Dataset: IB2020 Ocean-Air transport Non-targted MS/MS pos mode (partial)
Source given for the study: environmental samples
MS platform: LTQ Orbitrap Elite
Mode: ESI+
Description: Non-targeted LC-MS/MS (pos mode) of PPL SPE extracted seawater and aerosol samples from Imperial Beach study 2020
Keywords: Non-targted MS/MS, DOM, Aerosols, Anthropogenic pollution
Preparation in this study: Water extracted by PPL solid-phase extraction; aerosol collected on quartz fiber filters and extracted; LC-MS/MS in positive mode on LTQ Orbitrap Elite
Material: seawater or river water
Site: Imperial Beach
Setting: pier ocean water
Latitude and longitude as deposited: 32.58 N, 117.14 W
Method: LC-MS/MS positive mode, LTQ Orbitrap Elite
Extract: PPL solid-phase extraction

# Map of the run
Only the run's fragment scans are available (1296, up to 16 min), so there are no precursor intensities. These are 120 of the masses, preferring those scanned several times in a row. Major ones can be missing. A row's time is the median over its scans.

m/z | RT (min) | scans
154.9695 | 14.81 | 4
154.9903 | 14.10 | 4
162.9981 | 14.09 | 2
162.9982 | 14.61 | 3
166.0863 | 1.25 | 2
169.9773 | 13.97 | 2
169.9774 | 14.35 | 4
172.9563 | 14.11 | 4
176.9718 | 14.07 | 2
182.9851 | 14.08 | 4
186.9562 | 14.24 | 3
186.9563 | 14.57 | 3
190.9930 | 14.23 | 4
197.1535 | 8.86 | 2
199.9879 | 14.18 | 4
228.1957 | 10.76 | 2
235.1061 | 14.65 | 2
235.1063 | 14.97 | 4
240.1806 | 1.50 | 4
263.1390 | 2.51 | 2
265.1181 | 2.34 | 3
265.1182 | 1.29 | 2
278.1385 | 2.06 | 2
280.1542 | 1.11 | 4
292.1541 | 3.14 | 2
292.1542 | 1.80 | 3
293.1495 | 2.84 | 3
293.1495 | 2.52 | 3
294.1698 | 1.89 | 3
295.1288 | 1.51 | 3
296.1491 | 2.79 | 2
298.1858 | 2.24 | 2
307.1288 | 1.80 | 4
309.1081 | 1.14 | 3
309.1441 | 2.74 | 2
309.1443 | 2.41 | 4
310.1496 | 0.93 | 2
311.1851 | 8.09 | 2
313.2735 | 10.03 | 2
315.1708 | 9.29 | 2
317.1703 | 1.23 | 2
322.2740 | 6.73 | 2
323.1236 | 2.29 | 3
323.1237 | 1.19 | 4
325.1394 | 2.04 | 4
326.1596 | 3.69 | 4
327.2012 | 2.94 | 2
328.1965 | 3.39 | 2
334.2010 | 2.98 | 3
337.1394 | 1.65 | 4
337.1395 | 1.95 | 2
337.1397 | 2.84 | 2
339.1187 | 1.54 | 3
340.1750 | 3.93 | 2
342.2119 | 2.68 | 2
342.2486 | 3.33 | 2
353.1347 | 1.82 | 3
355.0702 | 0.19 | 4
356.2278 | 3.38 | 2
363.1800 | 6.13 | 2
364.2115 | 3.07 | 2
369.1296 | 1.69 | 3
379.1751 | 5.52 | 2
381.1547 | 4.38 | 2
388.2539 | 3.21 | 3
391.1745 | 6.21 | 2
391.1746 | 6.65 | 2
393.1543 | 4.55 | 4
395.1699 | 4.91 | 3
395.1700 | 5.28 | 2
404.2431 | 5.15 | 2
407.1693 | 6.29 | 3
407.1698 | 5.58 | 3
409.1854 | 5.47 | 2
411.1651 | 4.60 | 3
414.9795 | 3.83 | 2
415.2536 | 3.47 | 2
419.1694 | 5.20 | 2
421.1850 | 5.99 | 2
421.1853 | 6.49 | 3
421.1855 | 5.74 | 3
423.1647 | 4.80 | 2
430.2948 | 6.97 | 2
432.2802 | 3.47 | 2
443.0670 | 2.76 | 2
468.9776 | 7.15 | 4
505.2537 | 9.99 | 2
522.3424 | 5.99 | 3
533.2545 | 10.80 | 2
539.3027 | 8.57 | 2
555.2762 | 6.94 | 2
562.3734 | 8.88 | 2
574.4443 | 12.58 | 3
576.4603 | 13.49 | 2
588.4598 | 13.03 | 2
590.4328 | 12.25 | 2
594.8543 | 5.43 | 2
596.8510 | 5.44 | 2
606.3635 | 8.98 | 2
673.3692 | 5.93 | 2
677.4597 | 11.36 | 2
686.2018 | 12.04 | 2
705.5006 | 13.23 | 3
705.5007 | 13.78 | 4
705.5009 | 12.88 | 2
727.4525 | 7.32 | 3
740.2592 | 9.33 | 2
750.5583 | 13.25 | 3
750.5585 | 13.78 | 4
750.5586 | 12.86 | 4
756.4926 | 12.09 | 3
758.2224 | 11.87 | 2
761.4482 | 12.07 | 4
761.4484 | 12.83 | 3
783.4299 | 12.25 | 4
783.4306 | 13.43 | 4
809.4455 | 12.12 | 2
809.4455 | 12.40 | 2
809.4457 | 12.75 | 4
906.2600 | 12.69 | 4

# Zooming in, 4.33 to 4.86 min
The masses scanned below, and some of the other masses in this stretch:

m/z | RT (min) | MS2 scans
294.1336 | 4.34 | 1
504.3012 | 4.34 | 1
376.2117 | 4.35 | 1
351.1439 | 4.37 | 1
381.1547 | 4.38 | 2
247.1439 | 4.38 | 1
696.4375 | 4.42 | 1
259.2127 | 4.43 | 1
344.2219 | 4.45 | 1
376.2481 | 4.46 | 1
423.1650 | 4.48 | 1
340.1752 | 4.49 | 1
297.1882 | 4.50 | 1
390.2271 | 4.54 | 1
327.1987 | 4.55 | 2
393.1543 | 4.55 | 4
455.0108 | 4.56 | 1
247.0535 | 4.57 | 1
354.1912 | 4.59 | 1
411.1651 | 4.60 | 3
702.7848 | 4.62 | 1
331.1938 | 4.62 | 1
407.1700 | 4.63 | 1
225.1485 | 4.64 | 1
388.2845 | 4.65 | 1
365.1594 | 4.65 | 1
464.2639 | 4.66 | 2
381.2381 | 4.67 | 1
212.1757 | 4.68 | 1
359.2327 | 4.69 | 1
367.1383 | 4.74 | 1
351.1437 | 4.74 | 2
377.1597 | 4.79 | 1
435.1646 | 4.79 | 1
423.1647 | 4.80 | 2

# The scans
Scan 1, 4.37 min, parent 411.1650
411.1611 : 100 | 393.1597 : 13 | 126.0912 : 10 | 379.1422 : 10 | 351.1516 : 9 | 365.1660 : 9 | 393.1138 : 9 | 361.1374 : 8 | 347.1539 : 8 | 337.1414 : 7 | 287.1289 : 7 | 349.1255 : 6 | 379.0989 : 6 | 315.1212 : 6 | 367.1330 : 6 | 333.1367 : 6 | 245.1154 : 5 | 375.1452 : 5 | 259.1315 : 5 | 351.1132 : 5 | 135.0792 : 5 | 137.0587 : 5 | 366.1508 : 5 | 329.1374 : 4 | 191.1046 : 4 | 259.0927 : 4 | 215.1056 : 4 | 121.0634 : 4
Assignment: Tentative composition C20H27O9+.

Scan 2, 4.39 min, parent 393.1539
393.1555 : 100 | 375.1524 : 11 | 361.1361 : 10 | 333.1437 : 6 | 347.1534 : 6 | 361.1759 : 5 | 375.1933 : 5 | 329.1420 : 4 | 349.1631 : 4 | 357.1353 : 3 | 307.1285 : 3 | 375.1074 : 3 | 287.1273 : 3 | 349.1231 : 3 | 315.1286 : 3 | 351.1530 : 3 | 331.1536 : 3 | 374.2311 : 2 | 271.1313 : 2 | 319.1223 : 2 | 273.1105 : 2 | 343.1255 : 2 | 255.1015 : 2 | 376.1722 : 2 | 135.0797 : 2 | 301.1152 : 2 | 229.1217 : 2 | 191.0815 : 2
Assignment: Losses from the precursor: CO2 to 349.1631. Low-mass fragments fit 135.0797 C9H11O+. No formula scored well. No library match.

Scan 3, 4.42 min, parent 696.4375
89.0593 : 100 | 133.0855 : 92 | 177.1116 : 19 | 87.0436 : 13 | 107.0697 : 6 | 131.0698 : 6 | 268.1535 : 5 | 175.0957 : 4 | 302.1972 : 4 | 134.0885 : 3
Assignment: Likely HO-PEG15-OH, OCCOCCOCCOCCOCCOCCOCCOCCOCCOCCOCCOCCOCCOCCOCCO (C30H62O16, [M+NH4]+). Estimated probability 0.89. Class: Organooxygen compounds.
Structure candidates for C30H62O16 [M+NH4]+, most likely first:
  0.89 HO-PEG15-OH, OCCOCCOCCOCCOCCOCCOCCOCCOCCOCCOCCOCCOCCOCCOCCO
  0.11 something else
Peaks:
  87.0436 C4H7O2+
  89.0593 C4H9O2+ (*CCOCCO)
  107.0697 C4H11O3+ (*OCCOCCO)
  131.0698 C6H11O3+
  133.0855 C6H13O3+ (*CCOCCOCCO)
  175.0957 C8H15O4+
  177.1116 C8H17O4+ (*CCOCCOCCOCCO)
  268.1535 C14H22NO4+

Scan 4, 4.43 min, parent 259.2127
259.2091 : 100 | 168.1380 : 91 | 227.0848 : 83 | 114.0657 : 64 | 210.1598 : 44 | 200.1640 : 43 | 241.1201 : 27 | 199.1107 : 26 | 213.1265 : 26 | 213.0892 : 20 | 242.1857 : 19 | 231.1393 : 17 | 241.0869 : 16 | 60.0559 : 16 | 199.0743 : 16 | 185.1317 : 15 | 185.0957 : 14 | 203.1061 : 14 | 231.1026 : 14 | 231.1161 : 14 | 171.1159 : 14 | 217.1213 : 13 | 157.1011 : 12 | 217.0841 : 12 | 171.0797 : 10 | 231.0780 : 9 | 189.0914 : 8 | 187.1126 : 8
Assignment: Composition C12H27N4O2+; not identified further. A better scan would help confirm this.

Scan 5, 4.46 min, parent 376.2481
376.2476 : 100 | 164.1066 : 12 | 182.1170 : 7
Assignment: Composition C22H34NO4+; not identified further. Estimated probability 0.99.
Peaks:
  164.1066 C10H14NO+
  182.1170 C10H16NO2+
  376.2476 precursor

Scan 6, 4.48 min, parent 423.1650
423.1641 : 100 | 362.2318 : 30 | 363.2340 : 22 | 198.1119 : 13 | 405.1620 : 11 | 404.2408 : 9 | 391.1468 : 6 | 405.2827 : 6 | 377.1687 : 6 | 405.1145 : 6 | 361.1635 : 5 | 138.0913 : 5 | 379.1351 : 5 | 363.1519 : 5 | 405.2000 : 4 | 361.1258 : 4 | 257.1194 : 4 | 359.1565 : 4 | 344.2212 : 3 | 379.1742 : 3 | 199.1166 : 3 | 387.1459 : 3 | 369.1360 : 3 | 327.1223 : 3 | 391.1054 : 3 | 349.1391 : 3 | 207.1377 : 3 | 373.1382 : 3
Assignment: Composition C21H27O9+; not identified further. A better scan would help confirm this.

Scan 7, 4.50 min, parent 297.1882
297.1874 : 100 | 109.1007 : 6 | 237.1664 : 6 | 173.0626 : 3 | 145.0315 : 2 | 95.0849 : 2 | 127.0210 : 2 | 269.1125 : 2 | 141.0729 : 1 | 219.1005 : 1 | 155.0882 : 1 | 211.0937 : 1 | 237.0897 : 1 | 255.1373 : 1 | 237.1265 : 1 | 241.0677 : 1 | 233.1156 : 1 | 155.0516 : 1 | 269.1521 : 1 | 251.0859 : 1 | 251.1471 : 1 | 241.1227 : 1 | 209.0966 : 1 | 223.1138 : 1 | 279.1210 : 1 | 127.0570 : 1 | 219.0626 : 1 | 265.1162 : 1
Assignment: Losses from the precursor: C2H4O2 to 237.1664. Formula candidates: C17H29O2S+ 0.58. Under C17H29O2S+: peaks explained: 237.1664 C15H25S+, 223.1138 C13H19OS+, 173.0626 C8H13O2S+, 155.0882 C9H15S+, 155.0516 C8H11OS+, 145.0315 C6H9O2S+, 141.0729 C8H13S+, 127.0570 C7H11S+, 127.0210 C6H7OS+, 109.1007 C8H13+, 95.0849 C7H11+. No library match.

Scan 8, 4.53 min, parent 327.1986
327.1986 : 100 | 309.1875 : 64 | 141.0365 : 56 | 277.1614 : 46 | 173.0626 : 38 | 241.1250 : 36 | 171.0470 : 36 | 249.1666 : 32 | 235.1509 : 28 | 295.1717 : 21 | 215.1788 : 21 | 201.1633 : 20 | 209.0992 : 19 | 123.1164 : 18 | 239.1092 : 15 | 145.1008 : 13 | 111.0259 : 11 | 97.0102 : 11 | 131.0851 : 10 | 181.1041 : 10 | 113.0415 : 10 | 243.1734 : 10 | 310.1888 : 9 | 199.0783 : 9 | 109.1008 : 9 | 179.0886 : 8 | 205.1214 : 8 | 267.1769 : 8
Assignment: Composition C18H31O3S+; not identified further. Estimated probability 0.97.
Peaks:
  97.0102 C5H5S+
  109.1008 C8H13+
  111.0259 C6H7S+
  113.0415 C6H9S+
  123.1164 C9H15+
  131.0851 C10H11+
  141.0365 C7H9OS+
  145.1008 C11H13+
  171.0470 C8H11O2S+
  173.0626 C8H13O2S+
  179.0886 C11H15S+
  181.1041 C11H17S+
  199.0783 C10H15O2S+
  201.1633 C15H21+
  205.1214 C13H17O2+
  209.0992 C12H17OS+
  215.1788 C16H23+
  235.1509 C15H23S+
  239.1092 C13H19O2S+
  241.1250 C13H21O2S+
  243.1734 C17H23O+
  249.1666 C16H25S+
  267.1769 C16H27OS+
  277.1614 C17H25OS+
  295.1717 C17H27O2S+
  309.1875 C18H29O2S+
  327.1986 precursor

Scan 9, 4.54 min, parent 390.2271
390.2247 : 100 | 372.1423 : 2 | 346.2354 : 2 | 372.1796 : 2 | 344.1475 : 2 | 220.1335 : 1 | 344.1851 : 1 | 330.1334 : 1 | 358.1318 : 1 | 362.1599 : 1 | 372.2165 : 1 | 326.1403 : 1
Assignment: Tentative composition C22H32NO5+. A better scan would help confirm this.

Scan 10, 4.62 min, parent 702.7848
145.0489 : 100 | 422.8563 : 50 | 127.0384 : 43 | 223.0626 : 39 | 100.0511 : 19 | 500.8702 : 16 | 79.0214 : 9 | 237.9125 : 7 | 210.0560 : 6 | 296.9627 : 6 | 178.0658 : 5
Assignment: Low-mass fragments fit 145.0489 C6H9O4+, 127.0384 C6H7O3+. No formula scored well. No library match.

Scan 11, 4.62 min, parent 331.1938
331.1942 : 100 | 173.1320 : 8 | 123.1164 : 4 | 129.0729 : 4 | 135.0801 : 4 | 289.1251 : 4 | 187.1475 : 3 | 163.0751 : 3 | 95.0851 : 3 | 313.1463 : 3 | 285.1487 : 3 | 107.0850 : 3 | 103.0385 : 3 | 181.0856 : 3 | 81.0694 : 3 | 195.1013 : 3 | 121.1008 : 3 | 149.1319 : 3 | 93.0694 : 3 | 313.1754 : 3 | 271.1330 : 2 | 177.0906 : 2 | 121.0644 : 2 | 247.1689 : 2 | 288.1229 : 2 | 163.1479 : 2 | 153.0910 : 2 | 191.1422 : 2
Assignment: C17H31O4S+ fits the precursor's mass; [M+H]+ of C17H30O4S. Structure not assigned.
Peaks:
  81.0694 C6H9+
  93.0694 C7H9+
  95.0851 C7H11+
  103.0385 C4H7O3+
  107.0850 C8H11+
  121.0644 C8H9O+
  121.1008 C9H13+
  123.1164 C9H15+
  129.0729 C7H13S+
  135.0801 C9H11O+
  149.1319 C11H17+
  153.0910 C9H13O2+
  163.0751 C10H11O2+
  163.1479 C12H19+
  173.1320 C13H17+
  177.0906 C11H13O2+
  181.0856 C10H13O3+
  187.1475 C14H19+
  191.1422 C13H19O+
  195.1013 C11H15O3+
  247.1689 C16H23O2+
  331.1942 precursor

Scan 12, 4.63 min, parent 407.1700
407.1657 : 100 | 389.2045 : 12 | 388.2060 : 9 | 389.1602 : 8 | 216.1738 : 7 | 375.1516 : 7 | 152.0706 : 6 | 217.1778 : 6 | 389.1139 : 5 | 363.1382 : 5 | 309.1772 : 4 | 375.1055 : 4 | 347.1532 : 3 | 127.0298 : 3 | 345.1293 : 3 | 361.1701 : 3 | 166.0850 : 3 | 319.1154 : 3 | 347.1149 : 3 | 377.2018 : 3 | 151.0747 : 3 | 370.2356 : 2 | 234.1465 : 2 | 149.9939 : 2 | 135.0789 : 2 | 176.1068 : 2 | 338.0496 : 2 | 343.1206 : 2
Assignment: Low-mass fragments fit 151.0747 C9H11O2+. No formula scored well. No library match.

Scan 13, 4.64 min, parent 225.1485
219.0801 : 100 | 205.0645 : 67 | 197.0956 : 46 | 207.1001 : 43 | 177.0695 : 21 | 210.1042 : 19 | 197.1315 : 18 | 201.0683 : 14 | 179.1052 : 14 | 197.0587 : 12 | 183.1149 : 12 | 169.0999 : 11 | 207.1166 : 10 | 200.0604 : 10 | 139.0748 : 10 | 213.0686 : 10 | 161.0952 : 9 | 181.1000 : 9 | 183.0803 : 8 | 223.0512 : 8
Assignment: Composition C13H21O3+; not identified further. A better scan would help confirm this.

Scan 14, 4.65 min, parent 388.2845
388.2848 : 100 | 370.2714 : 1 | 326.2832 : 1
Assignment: Composition C24H38NO3+; not identified further. A better scan would help confirm this. Estimated probability 0.96.
Peaks:
  326.2832 C23H36N+
  370.2714 C24H36NO2+
  388.2848 precursor

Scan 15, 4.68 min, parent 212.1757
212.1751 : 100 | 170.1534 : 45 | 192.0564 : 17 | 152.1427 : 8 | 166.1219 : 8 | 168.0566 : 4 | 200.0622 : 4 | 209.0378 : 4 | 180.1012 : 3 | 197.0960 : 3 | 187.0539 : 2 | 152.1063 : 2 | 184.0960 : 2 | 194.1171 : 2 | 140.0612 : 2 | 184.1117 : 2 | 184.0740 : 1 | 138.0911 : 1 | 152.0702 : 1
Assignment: Tentative composition C11H22N3O+. Estimated probability 0.63.
Peaks:
  152.1063 C9H14NO+
  152.1427 C10H18N+
  166.1219 C10H16NO+
  170.1534 C10H20NO+
  212.1751 precursor

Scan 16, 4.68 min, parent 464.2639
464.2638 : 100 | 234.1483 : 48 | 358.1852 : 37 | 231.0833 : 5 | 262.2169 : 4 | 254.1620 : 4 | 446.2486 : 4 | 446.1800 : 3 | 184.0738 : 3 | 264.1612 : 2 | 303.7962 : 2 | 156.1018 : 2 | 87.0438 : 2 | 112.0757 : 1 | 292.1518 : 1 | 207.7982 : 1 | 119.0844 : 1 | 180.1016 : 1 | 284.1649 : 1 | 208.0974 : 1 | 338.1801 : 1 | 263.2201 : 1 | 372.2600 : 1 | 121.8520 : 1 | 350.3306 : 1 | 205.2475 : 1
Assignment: Tentative composition C25H38NO7+. Estimated probability 0.54.
Peaks:
  234.1483 C14H20NO2+
  358.1852 C17H28NO7+
  464.2638 precursor

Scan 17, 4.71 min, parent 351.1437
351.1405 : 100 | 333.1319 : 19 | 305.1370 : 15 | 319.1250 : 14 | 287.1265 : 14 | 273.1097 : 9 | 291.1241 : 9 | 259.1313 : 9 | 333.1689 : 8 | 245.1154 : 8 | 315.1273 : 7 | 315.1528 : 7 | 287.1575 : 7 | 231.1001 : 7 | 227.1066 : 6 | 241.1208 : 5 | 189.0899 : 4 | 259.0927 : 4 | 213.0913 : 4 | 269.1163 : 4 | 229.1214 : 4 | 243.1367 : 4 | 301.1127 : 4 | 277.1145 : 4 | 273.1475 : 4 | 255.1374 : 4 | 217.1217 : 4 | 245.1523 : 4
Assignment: Ion C18H23O7+, likely [M+H]+ of C18H22O7; structure open. Estimated probability 0.89.
Peaks:
  189.0899 C12H13O2+
  217.1217 C14H17O2+
  227.1066 C15H15O2+
  229.1214 C15H17O2+
  231.1001 C14H15O3+
  241.1208 C16H17O2+
  243.1367 C16H19O2+
  245.1154 C15H17O3+
  245.1523 C16H21O2+
  255.1374 C17H19O2+
  259.1313 C16H19O3+
  269.1163 C17H17O3+
  273.1475 C17H21O3+
  287.1265 C17H19O4+
  305.1370 C17H21O5+
  333.1319 C18H21O6+
  351.1405 precursor

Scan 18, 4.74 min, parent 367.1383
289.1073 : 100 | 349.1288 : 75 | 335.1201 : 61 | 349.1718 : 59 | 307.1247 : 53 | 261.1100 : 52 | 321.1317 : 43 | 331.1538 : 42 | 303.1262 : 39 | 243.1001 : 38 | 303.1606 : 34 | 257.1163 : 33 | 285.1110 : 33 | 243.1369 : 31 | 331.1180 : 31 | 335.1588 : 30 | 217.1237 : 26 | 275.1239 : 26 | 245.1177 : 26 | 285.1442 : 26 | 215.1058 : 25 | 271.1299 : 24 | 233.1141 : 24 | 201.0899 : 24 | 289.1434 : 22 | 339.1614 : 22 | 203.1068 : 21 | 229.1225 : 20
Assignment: Losses from the precursor: CH2O2 to 321.1317. No formula scored well. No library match.

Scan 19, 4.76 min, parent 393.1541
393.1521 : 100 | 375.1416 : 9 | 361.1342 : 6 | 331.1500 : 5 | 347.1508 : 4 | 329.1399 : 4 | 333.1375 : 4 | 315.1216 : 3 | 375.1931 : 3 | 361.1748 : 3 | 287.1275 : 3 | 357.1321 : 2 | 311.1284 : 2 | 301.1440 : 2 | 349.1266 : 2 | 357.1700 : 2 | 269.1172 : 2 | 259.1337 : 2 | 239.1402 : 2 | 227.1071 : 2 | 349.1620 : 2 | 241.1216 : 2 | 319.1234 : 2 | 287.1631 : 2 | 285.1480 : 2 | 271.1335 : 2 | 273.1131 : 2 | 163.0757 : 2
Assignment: Tentative composition C20H25O8+. A better scan would help confirm this.

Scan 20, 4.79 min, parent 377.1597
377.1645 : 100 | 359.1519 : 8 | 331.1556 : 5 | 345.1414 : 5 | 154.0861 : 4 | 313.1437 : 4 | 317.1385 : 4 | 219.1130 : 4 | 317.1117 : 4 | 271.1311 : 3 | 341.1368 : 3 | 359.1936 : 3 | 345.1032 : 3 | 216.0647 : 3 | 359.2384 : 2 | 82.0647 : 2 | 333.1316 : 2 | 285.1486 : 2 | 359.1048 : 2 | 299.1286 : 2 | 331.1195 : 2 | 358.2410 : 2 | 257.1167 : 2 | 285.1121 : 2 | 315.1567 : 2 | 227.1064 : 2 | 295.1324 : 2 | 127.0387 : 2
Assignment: Losses from the precursor: 2 H2O to 341.1368, C2H4O2 to 317.1385, CH2O2 + H2O to 313.1437. Low-mass fragments fit 154.0861 C8H12NO2+, 127.0387 C6H7O3+, 82.0647 C5H8N+. No formula scored well. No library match.

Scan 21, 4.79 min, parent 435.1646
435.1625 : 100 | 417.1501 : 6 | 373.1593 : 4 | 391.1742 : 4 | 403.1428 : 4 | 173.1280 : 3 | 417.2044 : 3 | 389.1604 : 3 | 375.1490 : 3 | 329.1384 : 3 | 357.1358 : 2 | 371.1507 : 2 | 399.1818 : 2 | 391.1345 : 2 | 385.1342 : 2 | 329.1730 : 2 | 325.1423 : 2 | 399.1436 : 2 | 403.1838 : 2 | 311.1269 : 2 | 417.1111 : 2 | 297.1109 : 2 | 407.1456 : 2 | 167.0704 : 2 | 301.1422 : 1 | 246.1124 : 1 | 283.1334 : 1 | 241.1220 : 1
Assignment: Tentative composition C22H27O9+.

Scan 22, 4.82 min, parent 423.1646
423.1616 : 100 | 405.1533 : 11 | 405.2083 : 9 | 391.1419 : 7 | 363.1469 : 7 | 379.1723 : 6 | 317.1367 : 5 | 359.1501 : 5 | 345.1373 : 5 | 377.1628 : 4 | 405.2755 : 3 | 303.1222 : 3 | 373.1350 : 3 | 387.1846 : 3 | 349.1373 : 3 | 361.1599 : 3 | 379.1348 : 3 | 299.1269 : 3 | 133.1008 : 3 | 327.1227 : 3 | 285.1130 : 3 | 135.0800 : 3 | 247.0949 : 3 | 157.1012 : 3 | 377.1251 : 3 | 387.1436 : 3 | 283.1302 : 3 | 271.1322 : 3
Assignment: Composition C21H27O9+; not identified further.

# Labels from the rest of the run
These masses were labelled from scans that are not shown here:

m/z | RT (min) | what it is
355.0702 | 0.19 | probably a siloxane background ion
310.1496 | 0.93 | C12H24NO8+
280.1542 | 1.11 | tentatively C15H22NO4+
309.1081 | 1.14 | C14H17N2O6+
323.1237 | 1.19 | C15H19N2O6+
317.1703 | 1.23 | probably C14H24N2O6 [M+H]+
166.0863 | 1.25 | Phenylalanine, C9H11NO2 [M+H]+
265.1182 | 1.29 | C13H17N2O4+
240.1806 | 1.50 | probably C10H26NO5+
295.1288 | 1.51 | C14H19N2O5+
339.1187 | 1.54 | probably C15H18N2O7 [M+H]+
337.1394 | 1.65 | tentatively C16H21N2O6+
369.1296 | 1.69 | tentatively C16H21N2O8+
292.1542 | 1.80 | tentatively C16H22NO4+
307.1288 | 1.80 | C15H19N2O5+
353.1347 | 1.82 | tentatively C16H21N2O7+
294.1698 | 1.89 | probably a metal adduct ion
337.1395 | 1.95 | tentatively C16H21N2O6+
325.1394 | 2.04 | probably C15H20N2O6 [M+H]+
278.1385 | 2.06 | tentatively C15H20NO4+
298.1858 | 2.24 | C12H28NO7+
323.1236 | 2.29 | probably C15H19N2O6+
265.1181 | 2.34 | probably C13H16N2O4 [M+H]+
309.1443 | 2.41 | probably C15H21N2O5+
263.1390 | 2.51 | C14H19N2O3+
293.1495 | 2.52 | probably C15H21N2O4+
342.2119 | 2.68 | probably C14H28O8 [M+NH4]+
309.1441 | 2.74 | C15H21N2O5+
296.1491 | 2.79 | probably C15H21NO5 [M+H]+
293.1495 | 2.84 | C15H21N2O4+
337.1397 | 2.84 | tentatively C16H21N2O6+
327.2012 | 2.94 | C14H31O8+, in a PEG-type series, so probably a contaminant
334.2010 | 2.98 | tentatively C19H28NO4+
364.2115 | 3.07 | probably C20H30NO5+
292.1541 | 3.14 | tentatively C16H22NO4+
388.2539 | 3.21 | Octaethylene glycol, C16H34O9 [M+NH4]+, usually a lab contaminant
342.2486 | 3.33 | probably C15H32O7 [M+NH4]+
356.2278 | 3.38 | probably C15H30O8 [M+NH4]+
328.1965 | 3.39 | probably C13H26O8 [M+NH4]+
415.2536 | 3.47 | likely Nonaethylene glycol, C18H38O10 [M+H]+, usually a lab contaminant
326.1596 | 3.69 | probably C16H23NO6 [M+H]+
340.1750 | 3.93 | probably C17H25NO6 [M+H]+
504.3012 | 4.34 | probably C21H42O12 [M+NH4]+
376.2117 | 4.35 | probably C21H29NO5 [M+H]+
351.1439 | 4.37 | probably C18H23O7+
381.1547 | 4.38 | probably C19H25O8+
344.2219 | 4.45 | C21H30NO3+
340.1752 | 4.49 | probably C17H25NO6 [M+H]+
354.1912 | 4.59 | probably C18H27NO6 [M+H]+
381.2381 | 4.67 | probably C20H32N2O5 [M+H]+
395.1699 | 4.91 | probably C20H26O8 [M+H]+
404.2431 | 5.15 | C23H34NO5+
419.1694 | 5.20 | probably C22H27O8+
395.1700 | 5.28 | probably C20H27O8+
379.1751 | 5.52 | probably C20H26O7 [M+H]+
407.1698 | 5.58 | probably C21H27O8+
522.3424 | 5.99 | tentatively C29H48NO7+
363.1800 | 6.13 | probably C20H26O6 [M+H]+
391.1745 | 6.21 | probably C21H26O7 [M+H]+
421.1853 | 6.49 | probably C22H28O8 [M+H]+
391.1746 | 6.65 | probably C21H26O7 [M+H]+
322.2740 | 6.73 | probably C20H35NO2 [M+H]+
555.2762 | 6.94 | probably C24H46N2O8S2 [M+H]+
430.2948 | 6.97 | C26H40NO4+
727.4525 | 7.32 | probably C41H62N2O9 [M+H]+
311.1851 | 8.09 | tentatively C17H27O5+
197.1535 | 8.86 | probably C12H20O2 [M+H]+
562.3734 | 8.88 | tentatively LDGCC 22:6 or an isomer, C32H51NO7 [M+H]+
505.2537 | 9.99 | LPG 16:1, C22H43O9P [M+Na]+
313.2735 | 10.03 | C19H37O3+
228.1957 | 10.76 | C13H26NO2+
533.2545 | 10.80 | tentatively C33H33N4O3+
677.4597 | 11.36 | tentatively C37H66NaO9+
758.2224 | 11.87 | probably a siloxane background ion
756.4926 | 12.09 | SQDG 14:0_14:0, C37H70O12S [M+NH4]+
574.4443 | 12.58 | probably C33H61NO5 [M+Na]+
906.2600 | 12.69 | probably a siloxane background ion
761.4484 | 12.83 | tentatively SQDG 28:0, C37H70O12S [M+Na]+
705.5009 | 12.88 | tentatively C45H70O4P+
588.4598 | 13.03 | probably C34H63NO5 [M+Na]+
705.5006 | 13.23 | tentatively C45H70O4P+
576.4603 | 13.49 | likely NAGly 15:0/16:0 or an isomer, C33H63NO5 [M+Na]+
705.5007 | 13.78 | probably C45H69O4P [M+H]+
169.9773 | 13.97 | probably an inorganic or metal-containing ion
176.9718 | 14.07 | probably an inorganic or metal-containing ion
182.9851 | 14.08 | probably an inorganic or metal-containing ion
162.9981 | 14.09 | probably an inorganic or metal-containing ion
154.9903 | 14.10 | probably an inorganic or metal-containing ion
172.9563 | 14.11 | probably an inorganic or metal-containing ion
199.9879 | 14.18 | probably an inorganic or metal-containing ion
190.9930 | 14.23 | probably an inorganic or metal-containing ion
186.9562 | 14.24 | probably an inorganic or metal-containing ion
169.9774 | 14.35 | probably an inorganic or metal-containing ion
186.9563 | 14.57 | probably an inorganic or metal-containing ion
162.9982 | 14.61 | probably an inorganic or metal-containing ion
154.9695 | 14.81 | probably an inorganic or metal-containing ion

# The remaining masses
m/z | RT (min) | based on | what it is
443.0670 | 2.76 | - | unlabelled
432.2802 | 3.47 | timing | probably [M+NH4]+ of the molecule that gives 415.2536 (likely Nonaethylene glycol), usually a lab contaminant
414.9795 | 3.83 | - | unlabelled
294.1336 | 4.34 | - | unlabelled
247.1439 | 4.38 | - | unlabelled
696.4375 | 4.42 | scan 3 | likely HO-PEG15-OH, C30H62O16 [M+NH4]+, usually a lab contaminant
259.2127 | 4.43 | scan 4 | probably C12H27N4O2+
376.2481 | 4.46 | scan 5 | C22H34NO4+
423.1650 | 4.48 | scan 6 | probably C21H27O9+
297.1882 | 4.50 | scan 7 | unlabelled
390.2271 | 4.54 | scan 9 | tentatively C22H32NO5+
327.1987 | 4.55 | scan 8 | C18H31O3S+
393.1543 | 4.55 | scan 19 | tentatively C20H25O8+
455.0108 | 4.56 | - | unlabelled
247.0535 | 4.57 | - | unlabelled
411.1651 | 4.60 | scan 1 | tentatively C20H27O9+
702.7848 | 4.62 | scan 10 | unlabelled
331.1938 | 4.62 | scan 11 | probably C17H30O4S [M+H]+
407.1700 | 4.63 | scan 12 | unlabelled
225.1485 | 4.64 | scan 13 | probably C13H21O3+
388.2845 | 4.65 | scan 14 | probably C24H38NO3+
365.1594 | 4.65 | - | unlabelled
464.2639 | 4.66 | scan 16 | tentatively C25H38NO7+
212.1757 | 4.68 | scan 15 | tentatively C11H22N3O+
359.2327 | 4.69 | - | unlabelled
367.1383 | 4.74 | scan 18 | unlabelled
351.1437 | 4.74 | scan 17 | probably C18H22O7 [M+H]+
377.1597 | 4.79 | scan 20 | unlabelled
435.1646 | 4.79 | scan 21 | tentatively C22H27O9+
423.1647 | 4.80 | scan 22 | probably C21H27O9+
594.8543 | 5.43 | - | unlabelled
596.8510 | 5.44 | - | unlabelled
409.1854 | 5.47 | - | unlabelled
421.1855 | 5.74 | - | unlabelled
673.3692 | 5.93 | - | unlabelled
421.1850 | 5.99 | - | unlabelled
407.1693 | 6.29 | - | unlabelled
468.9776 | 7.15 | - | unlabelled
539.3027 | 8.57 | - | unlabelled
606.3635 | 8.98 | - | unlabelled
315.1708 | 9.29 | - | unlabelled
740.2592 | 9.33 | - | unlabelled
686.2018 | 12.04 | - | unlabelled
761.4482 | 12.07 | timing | probably [M+Na]+ of the molecule that gives 756.4926 (SQDG 14:0_14:0)
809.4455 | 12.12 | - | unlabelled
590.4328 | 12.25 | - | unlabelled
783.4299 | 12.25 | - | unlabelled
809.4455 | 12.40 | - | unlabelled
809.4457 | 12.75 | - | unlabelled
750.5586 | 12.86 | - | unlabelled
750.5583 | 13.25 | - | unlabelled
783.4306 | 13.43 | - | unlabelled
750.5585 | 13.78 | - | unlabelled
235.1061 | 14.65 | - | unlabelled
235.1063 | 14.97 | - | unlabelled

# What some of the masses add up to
- At 3.47 min, 2 masses probably come from one molecule, likely Nonaethylene glycol (C18H38O10), usually a lab contaminant: 415.2536 [M+H]+ and 432.2802 [M+NH4]+.
- At 12.09 min, 2 masses probably come from one molecule, SQDG 14:0_14:0 (C37H70O12S): 756.4926 [M+NH4]+ and 761.4482 [M+Na]+.